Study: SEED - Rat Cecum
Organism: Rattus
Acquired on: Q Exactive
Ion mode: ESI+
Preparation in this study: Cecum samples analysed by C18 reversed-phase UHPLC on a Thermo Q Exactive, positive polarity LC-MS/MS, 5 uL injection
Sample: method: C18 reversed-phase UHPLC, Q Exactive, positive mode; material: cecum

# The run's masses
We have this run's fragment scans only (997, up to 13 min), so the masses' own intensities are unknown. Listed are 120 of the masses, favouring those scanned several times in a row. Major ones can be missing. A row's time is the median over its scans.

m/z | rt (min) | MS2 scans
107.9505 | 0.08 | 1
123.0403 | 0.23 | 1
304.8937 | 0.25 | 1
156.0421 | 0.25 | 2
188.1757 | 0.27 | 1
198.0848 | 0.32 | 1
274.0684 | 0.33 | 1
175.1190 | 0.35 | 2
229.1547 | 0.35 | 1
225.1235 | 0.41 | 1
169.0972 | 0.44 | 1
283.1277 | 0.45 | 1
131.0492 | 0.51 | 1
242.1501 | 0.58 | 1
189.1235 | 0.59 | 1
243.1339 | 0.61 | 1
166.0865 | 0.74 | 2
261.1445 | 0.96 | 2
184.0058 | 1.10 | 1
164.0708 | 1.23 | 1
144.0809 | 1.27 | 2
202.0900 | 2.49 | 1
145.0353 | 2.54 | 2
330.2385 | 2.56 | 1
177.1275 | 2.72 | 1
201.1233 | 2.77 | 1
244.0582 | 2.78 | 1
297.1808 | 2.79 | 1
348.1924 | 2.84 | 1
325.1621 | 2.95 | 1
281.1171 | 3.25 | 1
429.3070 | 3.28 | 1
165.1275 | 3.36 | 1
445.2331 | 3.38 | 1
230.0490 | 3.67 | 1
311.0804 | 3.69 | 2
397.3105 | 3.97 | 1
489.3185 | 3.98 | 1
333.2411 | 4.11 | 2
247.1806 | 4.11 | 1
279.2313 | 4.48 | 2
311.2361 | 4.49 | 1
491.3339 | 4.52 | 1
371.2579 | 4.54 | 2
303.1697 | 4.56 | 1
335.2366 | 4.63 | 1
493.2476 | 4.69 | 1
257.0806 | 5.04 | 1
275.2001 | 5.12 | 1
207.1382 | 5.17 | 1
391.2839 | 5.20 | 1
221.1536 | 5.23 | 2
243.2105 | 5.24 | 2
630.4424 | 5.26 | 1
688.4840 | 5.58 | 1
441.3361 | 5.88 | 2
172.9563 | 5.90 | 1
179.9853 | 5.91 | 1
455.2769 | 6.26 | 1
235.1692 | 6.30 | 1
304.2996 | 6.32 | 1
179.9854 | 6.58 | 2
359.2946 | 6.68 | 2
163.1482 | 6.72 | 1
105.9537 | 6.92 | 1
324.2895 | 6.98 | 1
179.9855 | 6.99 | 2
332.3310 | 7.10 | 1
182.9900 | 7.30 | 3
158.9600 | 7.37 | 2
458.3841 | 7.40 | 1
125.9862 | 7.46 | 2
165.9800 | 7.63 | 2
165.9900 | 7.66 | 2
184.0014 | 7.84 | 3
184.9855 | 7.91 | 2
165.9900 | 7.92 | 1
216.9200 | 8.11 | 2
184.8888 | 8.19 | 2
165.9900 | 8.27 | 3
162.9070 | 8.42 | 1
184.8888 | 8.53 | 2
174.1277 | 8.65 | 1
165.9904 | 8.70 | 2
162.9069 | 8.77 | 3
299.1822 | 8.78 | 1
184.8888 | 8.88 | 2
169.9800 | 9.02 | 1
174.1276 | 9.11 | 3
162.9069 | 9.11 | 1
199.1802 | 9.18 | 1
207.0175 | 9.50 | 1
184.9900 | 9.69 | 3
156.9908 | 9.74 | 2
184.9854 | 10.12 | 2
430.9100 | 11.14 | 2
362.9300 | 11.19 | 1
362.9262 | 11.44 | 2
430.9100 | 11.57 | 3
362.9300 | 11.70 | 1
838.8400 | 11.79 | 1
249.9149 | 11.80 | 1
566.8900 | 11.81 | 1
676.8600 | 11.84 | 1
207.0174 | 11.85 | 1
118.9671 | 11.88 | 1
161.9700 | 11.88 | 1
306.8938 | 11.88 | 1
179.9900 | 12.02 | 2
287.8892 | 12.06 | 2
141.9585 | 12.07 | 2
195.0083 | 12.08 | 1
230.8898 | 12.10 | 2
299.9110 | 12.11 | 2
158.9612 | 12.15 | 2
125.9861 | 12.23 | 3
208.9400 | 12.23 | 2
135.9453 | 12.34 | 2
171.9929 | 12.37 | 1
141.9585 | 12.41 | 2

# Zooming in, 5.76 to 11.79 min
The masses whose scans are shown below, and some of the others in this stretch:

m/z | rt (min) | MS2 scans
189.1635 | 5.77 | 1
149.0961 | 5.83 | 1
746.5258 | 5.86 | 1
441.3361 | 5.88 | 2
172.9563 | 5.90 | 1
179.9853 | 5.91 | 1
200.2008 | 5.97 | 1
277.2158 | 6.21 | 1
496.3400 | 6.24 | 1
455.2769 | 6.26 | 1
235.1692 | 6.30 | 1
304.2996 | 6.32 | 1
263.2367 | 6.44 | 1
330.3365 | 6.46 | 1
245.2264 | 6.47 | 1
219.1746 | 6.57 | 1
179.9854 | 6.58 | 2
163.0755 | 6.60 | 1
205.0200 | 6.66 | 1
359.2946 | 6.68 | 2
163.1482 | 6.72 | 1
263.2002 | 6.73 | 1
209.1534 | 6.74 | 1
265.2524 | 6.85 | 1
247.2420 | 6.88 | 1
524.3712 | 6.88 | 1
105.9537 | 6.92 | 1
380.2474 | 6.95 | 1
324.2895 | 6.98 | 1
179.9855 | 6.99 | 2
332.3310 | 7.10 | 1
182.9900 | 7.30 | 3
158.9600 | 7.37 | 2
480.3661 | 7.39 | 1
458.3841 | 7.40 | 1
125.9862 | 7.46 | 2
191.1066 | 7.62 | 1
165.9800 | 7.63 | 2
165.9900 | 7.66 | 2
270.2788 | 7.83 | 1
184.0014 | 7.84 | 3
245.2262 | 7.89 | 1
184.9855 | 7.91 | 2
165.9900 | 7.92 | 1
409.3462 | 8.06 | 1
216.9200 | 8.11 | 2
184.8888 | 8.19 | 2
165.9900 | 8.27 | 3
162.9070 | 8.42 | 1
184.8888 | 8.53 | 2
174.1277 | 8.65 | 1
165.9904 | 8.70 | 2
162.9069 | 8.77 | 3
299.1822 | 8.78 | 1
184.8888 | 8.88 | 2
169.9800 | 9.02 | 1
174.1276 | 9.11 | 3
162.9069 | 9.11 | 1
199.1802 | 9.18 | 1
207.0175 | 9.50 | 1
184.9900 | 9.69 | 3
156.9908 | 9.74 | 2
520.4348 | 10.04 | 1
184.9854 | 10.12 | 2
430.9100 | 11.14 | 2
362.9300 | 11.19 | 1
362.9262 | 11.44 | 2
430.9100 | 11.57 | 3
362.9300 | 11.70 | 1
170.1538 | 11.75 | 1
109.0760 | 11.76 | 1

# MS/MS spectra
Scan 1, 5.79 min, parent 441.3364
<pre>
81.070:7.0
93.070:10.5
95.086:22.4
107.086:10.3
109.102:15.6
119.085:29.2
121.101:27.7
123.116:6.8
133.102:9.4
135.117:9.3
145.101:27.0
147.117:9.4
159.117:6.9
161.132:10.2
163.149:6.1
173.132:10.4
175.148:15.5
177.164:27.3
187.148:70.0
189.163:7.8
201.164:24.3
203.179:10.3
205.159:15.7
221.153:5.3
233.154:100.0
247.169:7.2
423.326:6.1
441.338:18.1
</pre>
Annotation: The ion is C29H45O3+. Likely class: Prenol lipids.
Assigned peaks: 441.338 precursor; 423.326 C29H43O2+ (loss of H2O); 247.169 C16H23O2+; 233.154 C15H21O2+; 221.153 C14H21O2+; 205.159 C14H21O+; 203.179 C15H23+; 201.164 C15H21+; 189.163 C14H21+; 187.148 C14H19+; 177.164 C13H21+; 175.148 C13H19+; 173.132 C13H17+; 163.149 C12H19+; 161.132 C12H17+; 159.117 C12H15+; 147.117 C11H15+; 145.101 C11H13+; 135.117 C10H15+; 133.102 C10H13+; 123.116 C9H15+; 121.101 C9H13+; 119.085 C9H11+; 109.102 C8H13+; 107.086 C8H11+; 95.086 C7H11+; 93.070 C7H9+; 81.070 C6H9+

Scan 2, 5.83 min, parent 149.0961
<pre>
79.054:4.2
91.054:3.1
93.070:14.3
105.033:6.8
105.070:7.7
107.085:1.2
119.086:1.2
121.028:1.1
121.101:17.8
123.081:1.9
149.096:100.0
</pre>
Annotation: The ion is C10H13O+.
Assigned peaks: 149.096 precursor; 123.081 C8H11O+ (loss of C2H2); 121.101 C9H13+ (loss of CO); 119.086 C9H11+ (loss of CH2O); 107.085 C8H11+ (loss of C2H2O); 105.070 C8H9+ (loss of C2H4O); 105.033 C7H5O+ (loss of C3H8); 93.070 C7H9+ (loss of C3H4O); 91.054 C7H7+ (loss of C3H6O); 79.054 C6H7+ (loss of C4H6O)

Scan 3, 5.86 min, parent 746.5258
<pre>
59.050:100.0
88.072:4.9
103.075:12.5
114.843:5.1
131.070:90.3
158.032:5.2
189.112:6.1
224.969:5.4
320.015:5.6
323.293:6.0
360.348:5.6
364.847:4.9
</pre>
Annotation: C36H76NO14+; most likely C36H72O14 as [M+NH4]+. No structure assigned. Likely class: Organooxygen compounds.
Ranked candidates for C36H72O14 [M+NH4]+: CC(O)COC(C)COC(C)COC(C)COC(C)COC(C)COC(C)COC(C)COC(C)COC(C)COC(C)COCCC(=O)O: 0.15; not listed: 0.85
Assigned peaks: 360.348 C21H46NO3+; 323.293 C21H39O2+; 189.112 C9H17O4+; 131.070 C6H11O3+; 103.075 C5H11O2+; 59.050 C3H7O+

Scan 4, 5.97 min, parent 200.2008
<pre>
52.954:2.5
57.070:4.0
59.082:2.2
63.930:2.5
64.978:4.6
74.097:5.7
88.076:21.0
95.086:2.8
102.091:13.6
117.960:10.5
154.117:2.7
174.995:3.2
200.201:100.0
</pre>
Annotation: C12H26NO+; most likely C12H25NO as [M+H]+. No structure assigned.
Ranked candidates for C12H25NO [M+H]+: Dodecanamide, CCCCCCCCCCCC(N)=O: 0.27; 4-octylmorpholine, CCCCCCCCN1CCOCC1: 0.06; not listed: 0.67
Assigned peaks: 200.201 precursor; 102.091 C5H12NO+ (loss of C7H14); 95.086 C7H11+; 88.076 C4H10NO+; 74.097 C4H12N+; 57.070 C4H9+

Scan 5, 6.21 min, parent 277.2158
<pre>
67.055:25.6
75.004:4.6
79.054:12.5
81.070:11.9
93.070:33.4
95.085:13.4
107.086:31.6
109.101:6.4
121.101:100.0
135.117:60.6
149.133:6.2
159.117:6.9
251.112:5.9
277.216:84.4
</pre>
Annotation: The ion is C18H29O2+. Likely class: Fatty Acyls.
Assigned peaks: 277.216 precursor; 159.117 C12H15+; 149.133 C11H17+; 135.117 C10H15+; 121.101 C9H13+; 109.101 C8H13+; 107.086 C8H11+; 95.085 C7H11+; 93.070 C7H9+; 81.070 C6H9+; 79.054 C6H7+; 67.055 C5H7+

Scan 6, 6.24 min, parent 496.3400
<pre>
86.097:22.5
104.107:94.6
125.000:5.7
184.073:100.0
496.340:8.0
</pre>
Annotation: Fragments are those of a lysophosphatidylcholine. Mass fits LPC 16:0, C24H50NO7P, as [M+H]+.
Assigned peaks: 496.340 precursor; 184.073 C5H15NO4P+; 125.000 C2H6O4P+; 104.107 C5H14NO+; 86.097 C5H12N+

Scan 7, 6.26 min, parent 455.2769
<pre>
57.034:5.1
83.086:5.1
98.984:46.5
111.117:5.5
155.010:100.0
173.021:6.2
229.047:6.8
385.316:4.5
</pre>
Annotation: C21H44O8P+; most likely C21H43O8P as [M+H]+. No structure assigned. Likely class: Glycerophospholipids.
Assigned peaks: 229.047 C6H14O7P+; 173.021 C3H10O6P+; 155.010 C3H8O5P+; 111.117 C8H15+; 98.984 H4O4P+; 83.086 C6H11+; 57.034 C3H5O+

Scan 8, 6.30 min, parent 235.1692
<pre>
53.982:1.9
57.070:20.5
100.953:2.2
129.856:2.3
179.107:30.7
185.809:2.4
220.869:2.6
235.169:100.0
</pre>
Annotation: C15H23O2+; most likely C15H22O2 as [M+H]+. No structure assigned.
Ranked candidates for C15H22O2 [M+H]+: 3,5-Ditert-butyl-4-hydroxybenzaldehyde, CC(C)(C)c1cc(C=O)cc(C(C)(C)C)c1O: 0.46; 3,5-Di-tert-butylsalicylaldehyde, CC(C)(C)c1cc(C=O)c(O)c(C(C)(C)C)c1: 0.08; not listed: 0.46
Assigned peaks: 235.169 precursor; 179.107 C11H15O2+ (loss of C4H8); 57.070 C4H9+

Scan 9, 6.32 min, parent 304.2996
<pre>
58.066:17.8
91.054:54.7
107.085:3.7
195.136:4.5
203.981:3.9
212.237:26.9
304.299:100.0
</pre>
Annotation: Benzododecinium, CCCCCCCCCCCC[N+](C)(C)Cc1ccccc1 or a close isomer (C21H38N, [M]+). Likely class: Benzene and substituted derivatives.
Assigned peaks: 304.299 precursor; 212.237 C14H30N+ (loss of C7H8); 107.085 C8H11+; 91.054 C7H7+; 58.066 C3H8N+

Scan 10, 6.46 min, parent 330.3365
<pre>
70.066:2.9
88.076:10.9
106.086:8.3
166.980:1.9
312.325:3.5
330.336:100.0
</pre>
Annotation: The ion is C20H44NO2+.
Ranked candidates: 2-[hexadecyl(2-hydroxyethyl)amino]ethanol, CCCCCCCCCCCCCCCCN(CCO)CCO as [M+H]+: 0.33; eicosanoate, CCCCCCCCCCCCCCCCCCCC(=O)O as [M+NH4]+: 0.04; not listed: 0.63
Assigned peaks: 330.336 precursor; 312.325 C20H42NO+ (loss of H2O); 106.086 C4H12NO2+; 88.076 C4H10NO+; 70.066 C4H8N+

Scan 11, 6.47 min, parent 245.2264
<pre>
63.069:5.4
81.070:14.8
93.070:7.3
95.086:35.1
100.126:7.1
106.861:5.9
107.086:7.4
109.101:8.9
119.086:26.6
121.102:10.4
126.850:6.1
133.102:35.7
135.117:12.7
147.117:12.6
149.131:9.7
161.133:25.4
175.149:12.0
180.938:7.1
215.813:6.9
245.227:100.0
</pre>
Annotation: The ion is C18H29+.
Ranked candidates for C18H30O [M+H-H2O]+: octadeca-7,9,12,15-tetraen-6-ol, CCC=CCC=CCC=CC=CC(O)CCCCC: 0.25; octadeca-3,6,10,12-tetraen-9-ol, CCC=CCC=CCC(O)C=CC=CCCCCC: 0.06; octadeca-4,6,9,12-tetraen-3-ol, CCCCCC=CCC=CCC=CC=CC(O)CC: 0.04; not listed: 0.65
Assigned peaks: 245.227 precursor; 175.149 C13H19+ (loss of C5H10); 161.133 C12H17+ (loss of C6H12); 147.117 C11H15+ (loss of C7H14); 135.117 C10H15+; 133.102 C10H13+; 121.102 C9H13+; 119.086 C9H11+; 109.101 C8H13+; 107.086 C8H11+; 95.086 C7H11+; 93.070 C7H9+; 81.070 C6H9+

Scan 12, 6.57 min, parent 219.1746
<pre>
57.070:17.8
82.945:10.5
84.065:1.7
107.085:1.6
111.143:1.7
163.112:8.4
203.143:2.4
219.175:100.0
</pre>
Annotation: C15H23O+; most likely C15H22O as [M+H]+. No structure assigned.
Ranked candidates: 3,5-Di-tert-butylbenzaldehyde, CC(C)(C)c1cc(C=O)cc(C(C)(C)C)c1 as [M+H]+: 0.37; 3,5-Di-tert-butyl-4-hydroxybenzyl alcohol, CC(C)(C)c1cc(CO)cc(C(C)(C)C)c1O as [M+H-H2O]+: 0.05; not listed: 0.58
Assigned peaks: 219.175 precursor; 203.143 C14H19O+ (loss of CH4); 163.112 C11H15O+ (loss of C4H8); 107.085 C8H11+; 57.070 C4H9+

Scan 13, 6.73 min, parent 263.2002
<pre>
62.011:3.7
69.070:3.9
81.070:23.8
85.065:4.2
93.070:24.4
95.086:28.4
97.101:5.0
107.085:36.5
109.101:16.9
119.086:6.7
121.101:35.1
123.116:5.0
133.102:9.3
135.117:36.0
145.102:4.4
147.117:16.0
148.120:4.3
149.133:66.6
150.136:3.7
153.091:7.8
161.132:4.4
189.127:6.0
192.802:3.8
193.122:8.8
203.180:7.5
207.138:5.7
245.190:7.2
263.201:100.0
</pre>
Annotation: The ion is C17H27O2+.
Assigned peaks: 263.201 precursor; 245.190 C17H25O+ (loss of H2O); 207.138 C13H19O2+ (loss of C4H8); 203.180 C15H23+ (loss of C2H4O2); 193.122 C12H17O2+ (loss of C5H10); 189.127 C13H17O+ (loss of C4H10O); 161.132 C12H17+; 153.091 C9H13O2+; 149.133 C11H17+; 147.117 C11H15+; 145.102 C11H13+; 135.117 C10H15+; 133.102 C10H13+; 123.116 C9H15+; 121.101 C9H13+; 119.086 C9H11+; 109.101 C8H13+; 107.085 C8H11+; 97.101 C7H13+; 95.086 C7H11+; 93.070 C7H9+; 85.065 C5H9O+; 81.070 C6H9+; 69.070 C5H9+

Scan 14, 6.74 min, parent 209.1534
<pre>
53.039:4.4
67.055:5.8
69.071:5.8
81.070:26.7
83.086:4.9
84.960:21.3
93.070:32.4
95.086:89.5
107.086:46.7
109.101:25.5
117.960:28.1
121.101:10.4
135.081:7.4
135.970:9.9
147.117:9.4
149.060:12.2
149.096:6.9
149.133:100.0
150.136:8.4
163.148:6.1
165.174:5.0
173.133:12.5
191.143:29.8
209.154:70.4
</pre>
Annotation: The ion is C13H21O2+.
Assigned peaks: 209.154 precursor; 191.143 C13H19O+ (loss of H2O); 173.133 C13H17+ (loss of 2 H2O); 163.148 C12H19+ (loss of CH2O2); 149.133 C11H17+ (loss of C2H4O2); 149.096 C10H13O+ (loss of C3H8O); 147.117 C11H15+ (loss of C2H6O2); 135.081 C9H11O+ (loss of C4H10O); 121.101 C9H13+ (loss of C4H8O2); 109.101 C8H13+; 107.086 C8H11+; 95.086 C7H11+; 93.070 C7H9+; 83.086 C6H11+; 81.070 C6H9+; 69.071 C5H9+; 67.055 C5H7+; 53.039 C4H5+

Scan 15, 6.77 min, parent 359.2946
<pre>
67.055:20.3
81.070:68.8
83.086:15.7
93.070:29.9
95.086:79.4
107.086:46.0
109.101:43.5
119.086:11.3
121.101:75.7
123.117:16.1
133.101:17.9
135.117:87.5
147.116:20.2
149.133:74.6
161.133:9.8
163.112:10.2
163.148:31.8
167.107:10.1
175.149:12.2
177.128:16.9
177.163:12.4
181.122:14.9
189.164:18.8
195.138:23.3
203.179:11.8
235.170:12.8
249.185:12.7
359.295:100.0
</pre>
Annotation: Neutral formula C24H40O3 ([M+H-H2O]+); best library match Lithocholic acid, SMILES CC(CCC(=O)O)C1CCC2C3CCC4CC(O)CCC4(C)C3CCC12C.
Assigned peaks: 359.295 precursor; 249.185 C16H25O2+; 235.170 C15H23O2+; 203.179 C15H23+; 195.138 C12H19O2+; 189.164 C14H21+; 181.122 C11H17O2+; 177.163 C13H21+; 177.128 C12H17O+; 175.149 C13H19+; 167.107 C10H15O2+; 163.148 C12H19+; 163.112 C11H15O+; 161.133 C12H17+; 149.133 C11H17+; 147.116 C11H15+; 135.117 C10H15+; 133.101 C10H13+; 123.117 C9H15+; 121.101 C9H13+; 119.086 C9H11+; 109.101 C8H13+; 107.086 C8H11+; 95.086 C7H11+; 93.070 C7H9+; 83.086 C6H11+; 81.070 C6H9+; 67.055 C5H7+

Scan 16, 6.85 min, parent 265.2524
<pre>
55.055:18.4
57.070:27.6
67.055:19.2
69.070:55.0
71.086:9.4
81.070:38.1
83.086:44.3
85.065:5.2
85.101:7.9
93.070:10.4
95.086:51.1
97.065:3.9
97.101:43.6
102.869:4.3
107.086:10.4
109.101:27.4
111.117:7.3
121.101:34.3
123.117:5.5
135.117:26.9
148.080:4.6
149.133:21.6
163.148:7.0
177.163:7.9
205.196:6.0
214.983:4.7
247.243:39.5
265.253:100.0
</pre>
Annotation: FA 18:1, C18H34O2, [M+H-H2O]+ (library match). Double-bond position and branching are not determined.
Assigned peaks: 265.253 precursor; 247.243 C18H31+ (loss of H2O); 177.163 C13H21+ (loss of C5H12O); 163.148 C12H19+; 149.133 C11H17+; 135.117 C10H15+; 123.117 C9H15+; 121.101 C9H13+; 111.117 C8H15+; 109.101 C8H13+; 107.086 C8H11+; 97.101 C7H13+; 97.065 C6H9O+; 95.086 C7H11+; 93.070 C7H9+; 85.101 C6H13+; 85.065 C5H9O+; 83.086 C6H11+; 81.070 C6H9+; 71.086 C5H11+; 69.070 C5H9+; 67.055 C5H7+; 57.070 C4H9+; 55.055 C4H7+

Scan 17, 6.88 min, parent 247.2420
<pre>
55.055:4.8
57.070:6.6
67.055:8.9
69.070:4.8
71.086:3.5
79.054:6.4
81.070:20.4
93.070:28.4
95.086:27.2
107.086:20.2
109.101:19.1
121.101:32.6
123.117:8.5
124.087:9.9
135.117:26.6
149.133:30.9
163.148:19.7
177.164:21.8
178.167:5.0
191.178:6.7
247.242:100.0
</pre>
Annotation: Appears at about the same time as scan 16, and together they fit one molecule, C18H34O2, as [M+H-H2O]+ there and [M+H-2H2O]+ here. So this ion is probably C18H31+.
Assigned peaks: 247.242 precursor; 177.164 C13H21+ (loss of C5H10); 163.148 C12H19+ (loss of C6H12); 149.133 C11H17+ (loss of C7H14); 135.117 C10H15+; 123.117 C9H15+; 121.101 C9H13+; 109.101 C8H13+; 107.086 C8H11+; 95.086 C7H11+; 93.070 C7H9+; 81.070 C6H9+; 79.054 C6H7+; 71.086 C5H11+; 69.070 C5H9+; 67.055 C5H7+; 57.070 C4H9+; 55.055 C4H7+

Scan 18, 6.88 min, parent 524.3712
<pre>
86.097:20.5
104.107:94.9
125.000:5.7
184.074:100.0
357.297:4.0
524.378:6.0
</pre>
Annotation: Lipid: LPC 18:0 (C26H54NO7P, [M+H]+). Branching and the place of the chain on the backbone are not determined.
Assigned peaks: 184.074 C5H15NO4P+; 125.000 C2H6O4P+; 104.107 C5H14NO+; 86.097 C5H12N+

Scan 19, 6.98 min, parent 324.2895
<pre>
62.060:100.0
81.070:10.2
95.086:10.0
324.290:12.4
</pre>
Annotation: [M+H]+ of NAE 18:2, C20H37NO2.
Assigned peaks: 324.290 precursor; 95.086 C7H11+; 81.070 C6H9+; 62.060 C2H8NO+

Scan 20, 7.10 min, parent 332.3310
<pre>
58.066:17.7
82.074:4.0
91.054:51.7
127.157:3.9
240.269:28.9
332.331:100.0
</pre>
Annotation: Benzyl-dimethyl-tetradecylammonium, CCCCCCCCCCCCCC[N+](C)(C)Cc1ccccc1 or a close isomer (C23H42N, [M]+).
Assigned peaks: 332.331 precursor; 240.269 C16H34N+ (loss of C7H8); 91.054 C7H7+; 58.066 C3H8N+

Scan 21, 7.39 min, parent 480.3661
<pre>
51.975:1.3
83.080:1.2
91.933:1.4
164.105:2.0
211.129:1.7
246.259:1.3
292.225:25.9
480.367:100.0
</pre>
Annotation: The ion is C26H51NNaO5+. Likely class: Fatty Acyls.
Assigned peaks: 480.367 precursor; 292.225 C16H31NNaO2+; 164.105 C8H15NNaO+

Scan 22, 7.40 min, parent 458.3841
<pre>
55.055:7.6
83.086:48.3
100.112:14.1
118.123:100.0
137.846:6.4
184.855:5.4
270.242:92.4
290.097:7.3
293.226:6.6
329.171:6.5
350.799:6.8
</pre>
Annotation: C26H52NO5+; most likely C26H51NO5 as [M+H]+. No structure assigned.
Assigned peaks: 270.242 C16H32NO2+; 118.123 C6H16NO+; 100.112 C6H14N+; 83.086 C6H11+; 55.055 C4H7+

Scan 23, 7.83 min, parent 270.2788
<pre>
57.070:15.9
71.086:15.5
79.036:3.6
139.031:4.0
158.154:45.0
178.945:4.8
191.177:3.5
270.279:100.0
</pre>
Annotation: C17H36NO+; most likely C17H35NO as [M+H]+. No structure assigned.
Ranked candidates for C17H35NO [M+H]+: N,N-bis(2-ethylhexyl)formamide, CCCCC(CC)CN(C=O)CC(CC)CCCC: 0.28; N,N-dioctylformamide, CCCCCCCCN(C=O)CCCCCCCC: 0.06; N-octylnonanamide, CCCCCCCCNC(=O)CCCCCCCC: 0.04; not listed: 0.62
Assigned peaks: 270.279 precursor; 158.154 C9H20NO+; 71.086 C5H11+; 57.070 C4H9+

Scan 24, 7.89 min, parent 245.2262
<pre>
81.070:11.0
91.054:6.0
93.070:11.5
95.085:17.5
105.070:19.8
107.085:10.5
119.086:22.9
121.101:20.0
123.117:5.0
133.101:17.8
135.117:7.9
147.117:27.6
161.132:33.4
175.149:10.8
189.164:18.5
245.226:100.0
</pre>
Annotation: The ion is C18H29+.
Assigned peaks: 245.226 precursor; 189.164 C14H21+ (loss of C4H8); 175.149 C13H19+ (loss of C5H10); 161.132 C12H17+ (loss of C6H12); 147.117 C11H15+ (loss of C7H14); 135.117 C10H15+; 133.101 C10H13+; 123.117 C9H15+; 121.101 C9H13+; 119.086 C9H11+; 107.085 C8H11+; 105.070 C8H9+; 95.085 C7H11+; 93.070 C7H9+; 91.054 C7H7+; 81.070 C6H9+

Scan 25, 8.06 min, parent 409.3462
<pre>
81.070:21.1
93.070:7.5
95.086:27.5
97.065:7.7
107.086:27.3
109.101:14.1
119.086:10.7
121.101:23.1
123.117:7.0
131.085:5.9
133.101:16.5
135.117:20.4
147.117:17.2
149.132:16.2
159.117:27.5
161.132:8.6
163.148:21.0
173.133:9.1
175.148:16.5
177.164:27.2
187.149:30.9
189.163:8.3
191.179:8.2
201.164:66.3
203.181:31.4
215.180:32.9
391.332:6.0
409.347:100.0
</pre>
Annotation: The ion is C29H45O+.
Assigned peaks: 409.347 precursor; 215.180 C16H23+; 201.164 C15H21+; 191.179 C14H23+; 189.163 C14H21+; 187.149 C14H19+; 177.164 C13H21+; 175.148 C13H19+; 173.133 C13H17+; 163.148 C12H19+; 161.132 C12H17+; 159.117 C12H15+; 149.132 C11H17+; 147.117 C11H15+; 135.117 C10H15+; 133.101 C10H13+; 131.085 C10H11+; 123.117 C9H15+; 121.101 C9H13+; 119.086 C9H11+; 109.101 C8H13+; 107.086 C8H11+; 97.065 C6H9O+; 95.086 C7H11+; 93.070 C7H9+; 81.070 C6H9+

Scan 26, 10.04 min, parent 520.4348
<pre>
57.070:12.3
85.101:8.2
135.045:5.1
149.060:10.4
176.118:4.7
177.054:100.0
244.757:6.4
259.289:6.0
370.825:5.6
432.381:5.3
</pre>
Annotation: C32H58NO4+; most likely C32H54O4 as [M+NH4]+. No structure assigned.
Assigned peaks: 177.054 C10H9O3+; 149.060 C9H9O2+; 135.045 C8H7O2+; 85.101 C6H13+; 57.070 C4H9+

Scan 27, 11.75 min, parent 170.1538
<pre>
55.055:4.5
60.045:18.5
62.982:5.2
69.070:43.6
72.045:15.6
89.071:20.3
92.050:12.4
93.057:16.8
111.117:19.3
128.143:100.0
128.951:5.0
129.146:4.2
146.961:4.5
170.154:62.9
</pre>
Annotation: The ion is C10H20NO+.
Assigned peaks: 170.154 precursor; 128.143 C8H18N+ (loss of C2H2O); 111.117 C8H15+ (loss of C2H5NO); 72.045 C3H6NO+ (loss of C7H14); 69.070 C5H9+; 60.045 C2H6NO+; 55.055 C4H7+

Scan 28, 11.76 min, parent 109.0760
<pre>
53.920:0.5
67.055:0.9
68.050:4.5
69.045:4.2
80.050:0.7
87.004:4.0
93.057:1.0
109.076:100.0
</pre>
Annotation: The ion is C6H9N2+.
Assigned peaks: 109.076 precursor; 93.057 C6H7N+•; 80.050 C5H6N+ (loss of CH3N); 69.045 C3H5N2+ (loss of C3H4); 68.050 C4H6N+ (loss of C2H3N); 67.055 C5H7+ (loss of CH2N2)

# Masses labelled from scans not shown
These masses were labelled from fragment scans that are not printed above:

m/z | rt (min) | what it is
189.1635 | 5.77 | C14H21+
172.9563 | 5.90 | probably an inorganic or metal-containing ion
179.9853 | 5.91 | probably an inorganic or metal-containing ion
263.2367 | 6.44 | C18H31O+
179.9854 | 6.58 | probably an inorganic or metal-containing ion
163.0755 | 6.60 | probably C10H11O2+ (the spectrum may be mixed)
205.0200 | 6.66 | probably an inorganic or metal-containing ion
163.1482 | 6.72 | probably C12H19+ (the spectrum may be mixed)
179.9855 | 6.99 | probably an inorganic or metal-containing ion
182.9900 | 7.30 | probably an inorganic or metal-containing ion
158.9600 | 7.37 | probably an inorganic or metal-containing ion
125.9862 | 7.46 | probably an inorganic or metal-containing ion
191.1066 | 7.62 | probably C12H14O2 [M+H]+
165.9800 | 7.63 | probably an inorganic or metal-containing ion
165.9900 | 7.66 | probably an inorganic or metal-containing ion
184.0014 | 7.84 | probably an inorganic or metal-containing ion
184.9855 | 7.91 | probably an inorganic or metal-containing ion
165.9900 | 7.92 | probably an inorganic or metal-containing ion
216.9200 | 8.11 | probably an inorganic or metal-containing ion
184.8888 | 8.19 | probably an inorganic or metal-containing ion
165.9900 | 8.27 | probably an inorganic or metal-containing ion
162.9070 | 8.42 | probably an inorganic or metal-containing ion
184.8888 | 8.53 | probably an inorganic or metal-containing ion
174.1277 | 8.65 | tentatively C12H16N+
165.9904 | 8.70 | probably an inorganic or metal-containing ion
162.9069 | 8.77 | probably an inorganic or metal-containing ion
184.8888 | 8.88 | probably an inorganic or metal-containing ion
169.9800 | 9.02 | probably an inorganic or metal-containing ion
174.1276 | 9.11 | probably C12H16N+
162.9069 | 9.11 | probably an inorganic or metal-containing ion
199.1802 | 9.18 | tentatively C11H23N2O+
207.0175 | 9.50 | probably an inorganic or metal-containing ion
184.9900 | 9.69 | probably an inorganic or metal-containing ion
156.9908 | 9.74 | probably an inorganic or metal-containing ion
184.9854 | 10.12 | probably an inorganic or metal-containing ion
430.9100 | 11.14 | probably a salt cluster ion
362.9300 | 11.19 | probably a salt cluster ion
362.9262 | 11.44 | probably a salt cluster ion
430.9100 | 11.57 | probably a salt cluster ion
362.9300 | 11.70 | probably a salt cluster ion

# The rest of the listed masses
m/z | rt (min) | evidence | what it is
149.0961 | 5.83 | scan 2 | C10H13O+
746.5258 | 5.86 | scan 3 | probably C36H72O14 [M+NH4]+
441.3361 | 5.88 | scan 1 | C29H45O3+
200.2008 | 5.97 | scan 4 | probably C12H25NO [M+H]+
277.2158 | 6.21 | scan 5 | C18H29O2+
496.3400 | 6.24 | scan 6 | LPC 16:0, C24H50NO7P [M+H]+
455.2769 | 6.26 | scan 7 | probably C21H43O8P [M+H]+
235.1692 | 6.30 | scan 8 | probably C15H22O2 [M+H]+
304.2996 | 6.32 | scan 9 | Benzododecinium or an isomer, C21H38N [M]+, usually a lab contaminant
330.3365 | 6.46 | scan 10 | C20H44NO2+
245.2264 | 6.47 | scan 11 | C18H29+
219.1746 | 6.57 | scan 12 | probably C15H22O [M+H]+
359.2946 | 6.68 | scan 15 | putatively Lithocholic acid, C24H40O3 [M+H-H2O]+
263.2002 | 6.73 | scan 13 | C17H27O2+
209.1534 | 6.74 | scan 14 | C13H21O2+
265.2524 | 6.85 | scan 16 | putatively FA 18:1, C18H34O2 [M+H-H2O]+
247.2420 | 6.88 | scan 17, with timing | probably [M+H-2H2O]+ of the molecule that gives 265.2524 (putatively FA 18:1)
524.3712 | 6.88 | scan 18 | LPC 18:0, C26H54NO7P [M+H]+
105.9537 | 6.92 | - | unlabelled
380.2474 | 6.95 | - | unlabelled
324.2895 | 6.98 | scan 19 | NAE 18:2, C20H37NO2 [M+H]+
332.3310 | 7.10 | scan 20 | Benzyl-dimethyl-tetradecylammonium or an isomer, C23H42N [M]+, usually a lab contaminant
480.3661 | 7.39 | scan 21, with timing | probably [M+Na]+ of the molecule that gives 458.3841 (C26H51NO5)
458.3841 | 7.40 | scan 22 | probably C26H51NO5 [M+H]+
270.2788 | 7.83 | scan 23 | probably C17H35NO [M+H]+
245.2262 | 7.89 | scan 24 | C18H29+
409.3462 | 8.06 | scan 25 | C29H45O+
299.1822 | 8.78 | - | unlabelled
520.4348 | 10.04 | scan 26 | probably C32H54O4 [M+NH4]+
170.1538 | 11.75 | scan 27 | C10H20NO+
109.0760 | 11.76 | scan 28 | C6H9N2+

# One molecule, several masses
- At 6.85 min, 2 masses probably come from one molecule, putatively FA 18:1 (C18H34O2): 265.2524 [M+H-H2O]+ and 247.2420 [M+H-2H2O]+.
- At 7.40 min, 2 masses probably come from one molecule, C26H51NO5: 458.3841 [M+H]+ and 480.3661 [M+Na]+.